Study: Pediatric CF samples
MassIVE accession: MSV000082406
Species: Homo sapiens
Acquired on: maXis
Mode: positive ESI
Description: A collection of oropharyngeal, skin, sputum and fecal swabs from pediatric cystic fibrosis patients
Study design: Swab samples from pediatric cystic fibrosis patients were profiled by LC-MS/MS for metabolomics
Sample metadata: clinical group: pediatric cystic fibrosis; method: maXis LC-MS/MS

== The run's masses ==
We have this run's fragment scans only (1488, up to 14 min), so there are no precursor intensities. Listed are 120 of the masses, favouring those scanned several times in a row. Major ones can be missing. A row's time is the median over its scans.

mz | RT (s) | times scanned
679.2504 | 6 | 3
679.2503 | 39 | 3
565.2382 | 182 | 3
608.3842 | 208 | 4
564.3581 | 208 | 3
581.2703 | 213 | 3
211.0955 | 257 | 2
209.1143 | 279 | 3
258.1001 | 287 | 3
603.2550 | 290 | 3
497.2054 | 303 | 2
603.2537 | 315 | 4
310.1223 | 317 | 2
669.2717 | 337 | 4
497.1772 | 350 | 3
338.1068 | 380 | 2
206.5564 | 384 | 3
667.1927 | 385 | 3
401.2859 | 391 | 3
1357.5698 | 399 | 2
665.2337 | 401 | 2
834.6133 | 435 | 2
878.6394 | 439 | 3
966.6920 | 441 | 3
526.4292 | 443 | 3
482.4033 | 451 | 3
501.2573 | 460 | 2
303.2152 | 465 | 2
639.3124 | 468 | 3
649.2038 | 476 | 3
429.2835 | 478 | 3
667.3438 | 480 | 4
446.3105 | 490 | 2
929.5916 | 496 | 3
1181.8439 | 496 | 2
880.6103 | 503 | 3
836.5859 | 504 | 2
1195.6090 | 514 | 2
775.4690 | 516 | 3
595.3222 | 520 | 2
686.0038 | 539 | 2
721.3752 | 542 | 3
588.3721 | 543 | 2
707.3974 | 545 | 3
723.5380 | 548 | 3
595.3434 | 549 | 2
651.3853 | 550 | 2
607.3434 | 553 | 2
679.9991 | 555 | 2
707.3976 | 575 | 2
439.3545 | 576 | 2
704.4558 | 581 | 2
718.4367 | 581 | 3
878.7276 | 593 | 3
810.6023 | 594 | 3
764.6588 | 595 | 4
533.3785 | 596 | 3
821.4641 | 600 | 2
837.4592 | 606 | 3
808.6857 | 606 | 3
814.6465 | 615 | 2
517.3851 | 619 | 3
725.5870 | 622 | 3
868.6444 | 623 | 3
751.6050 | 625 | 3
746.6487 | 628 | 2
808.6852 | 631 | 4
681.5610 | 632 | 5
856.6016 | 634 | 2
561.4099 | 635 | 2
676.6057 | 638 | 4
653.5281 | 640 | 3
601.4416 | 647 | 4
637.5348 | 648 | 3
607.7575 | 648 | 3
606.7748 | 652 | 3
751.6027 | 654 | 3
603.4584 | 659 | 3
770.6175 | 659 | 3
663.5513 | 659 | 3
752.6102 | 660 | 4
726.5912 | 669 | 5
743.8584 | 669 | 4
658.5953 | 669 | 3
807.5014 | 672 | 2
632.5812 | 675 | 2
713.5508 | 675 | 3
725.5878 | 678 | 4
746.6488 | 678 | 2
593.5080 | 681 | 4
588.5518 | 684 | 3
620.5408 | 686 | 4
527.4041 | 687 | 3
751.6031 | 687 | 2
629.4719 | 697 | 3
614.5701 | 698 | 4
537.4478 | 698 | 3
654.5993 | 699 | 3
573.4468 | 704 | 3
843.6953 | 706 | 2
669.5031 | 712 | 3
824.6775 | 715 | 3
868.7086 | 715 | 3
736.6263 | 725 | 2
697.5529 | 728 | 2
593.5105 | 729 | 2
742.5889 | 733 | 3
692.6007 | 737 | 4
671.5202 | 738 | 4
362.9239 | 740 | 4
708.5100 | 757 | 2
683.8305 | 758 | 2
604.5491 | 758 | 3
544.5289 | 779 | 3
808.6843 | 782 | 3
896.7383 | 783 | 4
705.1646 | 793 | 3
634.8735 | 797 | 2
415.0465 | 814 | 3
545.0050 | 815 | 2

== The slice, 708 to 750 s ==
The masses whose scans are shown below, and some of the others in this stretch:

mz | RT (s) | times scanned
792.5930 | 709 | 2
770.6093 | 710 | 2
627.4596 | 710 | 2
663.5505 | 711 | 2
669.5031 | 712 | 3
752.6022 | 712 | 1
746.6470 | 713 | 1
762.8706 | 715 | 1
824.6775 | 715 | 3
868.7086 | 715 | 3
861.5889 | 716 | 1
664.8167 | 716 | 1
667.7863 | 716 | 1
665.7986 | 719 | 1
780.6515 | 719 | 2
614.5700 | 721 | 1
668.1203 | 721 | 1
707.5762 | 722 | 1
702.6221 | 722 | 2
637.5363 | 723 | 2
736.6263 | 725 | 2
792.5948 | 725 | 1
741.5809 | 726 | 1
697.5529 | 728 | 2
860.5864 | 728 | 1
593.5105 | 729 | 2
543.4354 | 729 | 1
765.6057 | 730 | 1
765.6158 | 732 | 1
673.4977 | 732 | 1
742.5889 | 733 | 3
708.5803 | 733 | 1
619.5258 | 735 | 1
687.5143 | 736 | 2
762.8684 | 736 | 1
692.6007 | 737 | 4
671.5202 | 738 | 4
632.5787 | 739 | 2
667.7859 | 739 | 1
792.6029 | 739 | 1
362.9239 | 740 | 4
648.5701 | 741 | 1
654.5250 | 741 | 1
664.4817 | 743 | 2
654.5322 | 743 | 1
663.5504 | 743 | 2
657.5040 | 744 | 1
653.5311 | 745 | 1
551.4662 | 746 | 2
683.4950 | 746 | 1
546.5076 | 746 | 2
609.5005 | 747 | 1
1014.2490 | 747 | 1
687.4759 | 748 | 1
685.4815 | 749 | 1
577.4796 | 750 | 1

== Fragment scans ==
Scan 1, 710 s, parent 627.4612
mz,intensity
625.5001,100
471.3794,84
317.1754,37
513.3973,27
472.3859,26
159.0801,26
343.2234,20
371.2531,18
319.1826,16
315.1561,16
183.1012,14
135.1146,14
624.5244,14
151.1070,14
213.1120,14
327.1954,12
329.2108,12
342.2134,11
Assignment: By mass alone: 151.1070 C5H15N2O3+. No formula scored well. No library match.

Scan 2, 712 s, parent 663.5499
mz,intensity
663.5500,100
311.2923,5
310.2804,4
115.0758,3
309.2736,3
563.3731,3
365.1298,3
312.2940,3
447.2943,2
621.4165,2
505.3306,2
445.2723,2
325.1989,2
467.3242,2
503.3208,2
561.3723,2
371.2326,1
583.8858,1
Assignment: Best ion formula, uncertain: C41H75O6+. A better scan would help confirm this.

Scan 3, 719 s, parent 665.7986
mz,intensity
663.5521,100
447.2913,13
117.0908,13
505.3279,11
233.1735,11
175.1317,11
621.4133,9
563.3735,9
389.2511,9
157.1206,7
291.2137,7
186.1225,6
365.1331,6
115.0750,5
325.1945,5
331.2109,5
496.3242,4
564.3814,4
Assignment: By mass alone: 117.0908 C6H13O2+, 115.0750 C6H11O2+. No formula scored well. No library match.

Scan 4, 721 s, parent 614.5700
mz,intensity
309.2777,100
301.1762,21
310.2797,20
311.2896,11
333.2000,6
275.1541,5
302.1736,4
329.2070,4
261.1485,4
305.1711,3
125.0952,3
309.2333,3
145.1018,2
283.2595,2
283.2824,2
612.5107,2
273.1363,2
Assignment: Ion C37H76NO5+, likely [M+NH4]+ of C37H72O5; structure open.
Assigned peaks:
m/z 309.2777 C20H37O2+

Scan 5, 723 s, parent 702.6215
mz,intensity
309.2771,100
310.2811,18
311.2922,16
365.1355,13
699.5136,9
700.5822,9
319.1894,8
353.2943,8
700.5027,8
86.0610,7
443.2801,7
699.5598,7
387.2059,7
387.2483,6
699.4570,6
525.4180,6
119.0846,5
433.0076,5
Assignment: By mass alone: 119.0846 C9H11+. Tentative formulas, best first: C41H84NO7+, score 0.39. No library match.

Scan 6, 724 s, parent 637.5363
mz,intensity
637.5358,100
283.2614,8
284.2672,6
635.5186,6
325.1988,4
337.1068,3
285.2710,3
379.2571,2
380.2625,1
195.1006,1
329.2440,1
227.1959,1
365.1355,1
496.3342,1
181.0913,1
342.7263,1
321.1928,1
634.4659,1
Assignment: Best ion formula, uncertain: C39H73O6+. A better scan would help confirm this.

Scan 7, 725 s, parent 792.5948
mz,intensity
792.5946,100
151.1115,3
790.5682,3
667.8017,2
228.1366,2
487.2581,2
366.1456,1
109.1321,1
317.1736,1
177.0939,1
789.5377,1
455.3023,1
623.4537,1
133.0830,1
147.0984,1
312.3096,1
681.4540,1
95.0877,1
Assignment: Ion formula C44H83NNaO9+; adduct and structure open. This ion alone may not settle the call.

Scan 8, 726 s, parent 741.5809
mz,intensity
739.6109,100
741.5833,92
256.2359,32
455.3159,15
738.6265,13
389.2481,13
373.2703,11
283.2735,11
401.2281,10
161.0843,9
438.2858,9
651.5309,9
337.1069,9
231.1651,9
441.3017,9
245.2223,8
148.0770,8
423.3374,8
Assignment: No formula scored well. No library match.

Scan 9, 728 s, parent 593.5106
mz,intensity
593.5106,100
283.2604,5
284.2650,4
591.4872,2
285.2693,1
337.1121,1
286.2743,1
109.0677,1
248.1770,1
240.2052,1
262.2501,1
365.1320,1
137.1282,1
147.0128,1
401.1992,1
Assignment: Best ion formula, uncertain: C35H70NaO5+. This ion alone may not settle the call.

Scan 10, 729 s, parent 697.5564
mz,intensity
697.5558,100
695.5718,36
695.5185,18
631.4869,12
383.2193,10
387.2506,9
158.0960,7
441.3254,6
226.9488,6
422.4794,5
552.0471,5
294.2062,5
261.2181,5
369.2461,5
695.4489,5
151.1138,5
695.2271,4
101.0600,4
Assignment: By mass alone: 158.0960 C11H12N+, 101.0600 C5H9O2+. No formula scored well. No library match.

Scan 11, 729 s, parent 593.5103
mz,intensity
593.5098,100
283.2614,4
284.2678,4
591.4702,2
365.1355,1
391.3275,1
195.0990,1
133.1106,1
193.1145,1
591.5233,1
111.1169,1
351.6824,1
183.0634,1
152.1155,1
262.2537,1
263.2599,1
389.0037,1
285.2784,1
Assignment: Best ion formula, uncertain: C35H70NaO5+. This ion alone may not settle the call.

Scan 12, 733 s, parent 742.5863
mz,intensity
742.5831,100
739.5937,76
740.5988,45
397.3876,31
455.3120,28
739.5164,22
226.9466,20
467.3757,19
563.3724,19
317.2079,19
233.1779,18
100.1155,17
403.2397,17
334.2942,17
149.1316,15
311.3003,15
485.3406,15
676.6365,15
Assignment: By mass alone: 149.1316 C11H17+. No formula scored well. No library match.

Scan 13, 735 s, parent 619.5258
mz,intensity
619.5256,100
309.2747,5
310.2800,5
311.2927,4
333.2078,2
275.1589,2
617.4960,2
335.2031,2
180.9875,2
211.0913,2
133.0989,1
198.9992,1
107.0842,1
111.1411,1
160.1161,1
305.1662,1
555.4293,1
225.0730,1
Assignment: Best ion formula, uncertain: C37H72NaO5+. This ion alone may not settle the call.

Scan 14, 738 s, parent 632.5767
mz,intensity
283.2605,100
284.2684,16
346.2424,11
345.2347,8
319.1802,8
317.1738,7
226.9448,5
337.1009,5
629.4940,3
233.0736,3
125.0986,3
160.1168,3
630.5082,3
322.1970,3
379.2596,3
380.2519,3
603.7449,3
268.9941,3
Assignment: Ion formula C37H78NO6+; adduct and structure open. A better scan would help confirm this.

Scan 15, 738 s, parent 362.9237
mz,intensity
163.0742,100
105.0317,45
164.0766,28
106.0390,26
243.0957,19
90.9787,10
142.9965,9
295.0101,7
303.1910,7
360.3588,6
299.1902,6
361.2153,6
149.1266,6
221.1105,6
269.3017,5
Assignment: By mass alone: 142.9965 C5H3O5+, 106.0390 C5H4N3+. No formula scored well. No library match.

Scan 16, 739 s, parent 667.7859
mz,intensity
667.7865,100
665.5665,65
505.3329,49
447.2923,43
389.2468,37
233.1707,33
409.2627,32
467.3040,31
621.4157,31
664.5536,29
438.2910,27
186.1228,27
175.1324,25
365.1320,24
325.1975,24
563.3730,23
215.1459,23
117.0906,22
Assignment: By mass alone: 117.0906 C6H13O2+. No formula scored well. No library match.

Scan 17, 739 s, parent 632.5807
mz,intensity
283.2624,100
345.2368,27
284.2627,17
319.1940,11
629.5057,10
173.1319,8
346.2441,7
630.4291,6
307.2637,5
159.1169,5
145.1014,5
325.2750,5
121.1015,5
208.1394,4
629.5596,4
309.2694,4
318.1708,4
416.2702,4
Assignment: [M+NH4]+ of C37H74O6; a weak lead is CCCCCCCCCCCCCCCC(=O)OCCOCCOCCOCCOCCCCCCCCCCCCC or something close to it. Likely class: Fatty Acyls. A better scan would help confirm this.
Structure candidates for C37H74O6 [M+NH4]+, most likely first:
36% CCCCCCCCCCCCCCCC(=O)OCCOCCOCCOCCOCCCCCCCCCCCCC
64% other
Assigned peaks:
m/z 307.2637 C20H35O2+
m/z 283.2624 C18H35O2+
m/z 173.1319 C13H17+
m/z 159.1169 C12H15+
m/z 145.1014 C11H13+
m/z 121.1015 C9H13+

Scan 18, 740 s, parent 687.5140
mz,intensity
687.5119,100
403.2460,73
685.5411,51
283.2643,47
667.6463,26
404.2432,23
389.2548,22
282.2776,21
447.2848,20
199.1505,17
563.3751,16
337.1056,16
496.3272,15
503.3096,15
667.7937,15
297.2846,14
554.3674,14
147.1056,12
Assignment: No formula scored well. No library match.

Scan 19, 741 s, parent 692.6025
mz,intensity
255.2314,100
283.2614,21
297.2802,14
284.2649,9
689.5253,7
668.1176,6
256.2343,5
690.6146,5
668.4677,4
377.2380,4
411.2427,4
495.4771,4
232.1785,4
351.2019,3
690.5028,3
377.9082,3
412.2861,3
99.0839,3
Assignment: Tentative formulas, best first: C39H82NO8+, score 0.21. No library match.

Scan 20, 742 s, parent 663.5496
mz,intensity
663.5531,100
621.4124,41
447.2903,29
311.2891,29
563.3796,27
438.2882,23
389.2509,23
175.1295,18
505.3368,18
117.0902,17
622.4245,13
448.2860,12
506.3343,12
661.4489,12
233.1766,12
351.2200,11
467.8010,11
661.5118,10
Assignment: Best ion formula, uncertain: C41H75O6+. A better scan would help confirm this. Much of the strong signal is not assigned to this ion.

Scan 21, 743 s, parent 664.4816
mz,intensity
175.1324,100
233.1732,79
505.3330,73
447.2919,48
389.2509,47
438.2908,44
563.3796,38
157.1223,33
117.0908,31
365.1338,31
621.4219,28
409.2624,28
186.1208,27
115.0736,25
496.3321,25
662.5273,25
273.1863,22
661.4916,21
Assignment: By mass alone: 157.1223 C9H17O2+, 117.0908 C6H13O2+. No formula scored well. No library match.

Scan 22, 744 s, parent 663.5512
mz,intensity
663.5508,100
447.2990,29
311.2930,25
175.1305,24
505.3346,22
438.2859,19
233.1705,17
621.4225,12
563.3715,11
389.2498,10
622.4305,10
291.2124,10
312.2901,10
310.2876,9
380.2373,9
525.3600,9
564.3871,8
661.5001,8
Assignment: Best ion formula, uncertain: C41H75O6+. A better scan would help confirm this. Much of the strong signal is not assigned to this ion.

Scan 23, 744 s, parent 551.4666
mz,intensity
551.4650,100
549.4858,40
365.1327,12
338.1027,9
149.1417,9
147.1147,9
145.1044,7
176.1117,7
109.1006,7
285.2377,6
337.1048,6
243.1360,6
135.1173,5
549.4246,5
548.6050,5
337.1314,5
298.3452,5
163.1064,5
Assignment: By mass alone: 163.1064 C6H15N2O3+, 109.1006 C8H13+. No formula scored well. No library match.

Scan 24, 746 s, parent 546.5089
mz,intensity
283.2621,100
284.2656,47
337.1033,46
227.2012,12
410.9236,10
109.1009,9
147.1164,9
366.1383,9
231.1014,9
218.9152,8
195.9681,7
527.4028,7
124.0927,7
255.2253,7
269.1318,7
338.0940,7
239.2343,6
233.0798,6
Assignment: By mass alone: 147.1164 C11H15+, 109.1009 C8H13+. No formula scored well. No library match.

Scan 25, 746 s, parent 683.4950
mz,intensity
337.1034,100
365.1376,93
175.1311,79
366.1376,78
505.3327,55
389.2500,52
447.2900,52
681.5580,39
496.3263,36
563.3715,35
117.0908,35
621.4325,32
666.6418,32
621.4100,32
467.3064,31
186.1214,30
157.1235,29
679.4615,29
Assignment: By mass alone: 117.0908 C6H13O2+. No formula scored well. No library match.

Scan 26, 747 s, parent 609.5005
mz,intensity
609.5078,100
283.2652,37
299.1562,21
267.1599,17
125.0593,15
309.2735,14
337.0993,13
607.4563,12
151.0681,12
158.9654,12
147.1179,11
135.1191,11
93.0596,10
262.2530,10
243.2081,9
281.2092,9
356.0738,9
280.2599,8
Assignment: By mass alone: 125.0593 C7H9O2+. No formula scored well. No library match.

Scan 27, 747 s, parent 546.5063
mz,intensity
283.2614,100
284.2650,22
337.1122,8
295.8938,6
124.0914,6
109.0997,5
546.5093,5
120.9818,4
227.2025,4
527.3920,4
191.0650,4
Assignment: Tentative formulas, best first: C32H68NO5+, score 0.11. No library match.

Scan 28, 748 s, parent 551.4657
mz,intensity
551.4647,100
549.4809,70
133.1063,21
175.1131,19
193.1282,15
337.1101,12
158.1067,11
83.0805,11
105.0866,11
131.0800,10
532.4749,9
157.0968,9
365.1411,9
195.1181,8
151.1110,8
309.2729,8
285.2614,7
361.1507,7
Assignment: Best ion formula, uncertain: C32H64NaO5+. This ion alone may not settle the call.

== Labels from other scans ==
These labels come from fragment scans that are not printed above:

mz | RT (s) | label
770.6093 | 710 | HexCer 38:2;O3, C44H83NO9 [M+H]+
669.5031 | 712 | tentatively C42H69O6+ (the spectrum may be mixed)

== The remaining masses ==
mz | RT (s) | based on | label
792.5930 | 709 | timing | probably [M+Na]+ of the molecule that gives 770.6093 (HexCer 38:2;O3)
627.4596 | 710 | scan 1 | unassigned
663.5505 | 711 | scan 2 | tentatively C41H75O6+
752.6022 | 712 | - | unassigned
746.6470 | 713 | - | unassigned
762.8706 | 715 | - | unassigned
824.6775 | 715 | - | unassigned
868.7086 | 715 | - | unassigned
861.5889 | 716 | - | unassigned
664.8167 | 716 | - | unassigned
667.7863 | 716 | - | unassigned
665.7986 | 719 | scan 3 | unassigned
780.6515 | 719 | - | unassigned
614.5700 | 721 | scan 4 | probably C37H72O5 [M+NH4]+
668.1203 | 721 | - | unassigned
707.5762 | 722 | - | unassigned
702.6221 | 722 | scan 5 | unassigned
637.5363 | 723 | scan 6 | tentatively C39H73O6+
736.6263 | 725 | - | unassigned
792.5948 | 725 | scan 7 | probably C44H83NNaO9+
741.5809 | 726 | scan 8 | unassigned
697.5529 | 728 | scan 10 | unassigned
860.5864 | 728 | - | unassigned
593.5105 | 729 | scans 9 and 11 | tentatively C35H70NaO5+
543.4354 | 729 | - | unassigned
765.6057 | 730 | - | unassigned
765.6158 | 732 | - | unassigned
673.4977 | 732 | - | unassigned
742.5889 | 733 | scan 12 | unassigned
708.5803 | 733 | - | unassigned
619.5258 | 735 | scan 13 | tentatively C37H72NaO5+
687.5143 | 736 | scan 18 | unassigned
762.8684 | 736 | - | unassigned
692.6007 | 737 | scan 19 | unassigned
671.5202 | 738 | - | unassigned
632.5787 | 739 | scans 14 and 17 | tentatively CCCCCCCCCCCCCCCC(=O)OCCOCCOCCOCCOCCCCCCCCCCCCC or an isomer, C37H74O6 [M+NH4]+, usually a lab contaminant
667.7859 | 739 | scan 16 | unassigned
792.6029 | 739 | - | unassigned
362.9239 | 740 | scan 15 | unassigned
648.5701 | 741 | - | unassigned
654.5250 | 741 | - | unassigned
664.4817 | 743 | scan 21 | unassigned
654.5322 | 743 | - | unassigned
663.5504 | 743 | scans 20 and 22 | tentatively C41H75O6+ (the spectrum may be mixed)
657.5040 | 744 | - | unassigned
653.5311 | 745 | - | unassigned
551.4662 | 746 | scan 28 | tentatively C32H64NaO5+
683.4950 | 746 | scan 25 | unassigned
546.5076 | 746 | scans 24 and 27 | unassigned
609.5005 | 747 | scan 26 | unassigned
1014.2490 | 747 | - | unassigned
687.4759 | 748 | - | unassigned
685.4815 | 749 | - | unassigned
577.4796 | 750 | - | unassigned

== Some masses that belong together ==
- At 710 s, 2 masses probably come from one molecule, HexCer 38:2;O3 (C44H83NO9): 770.6093 [M+H]+ and 792.5930 [M+Na]+.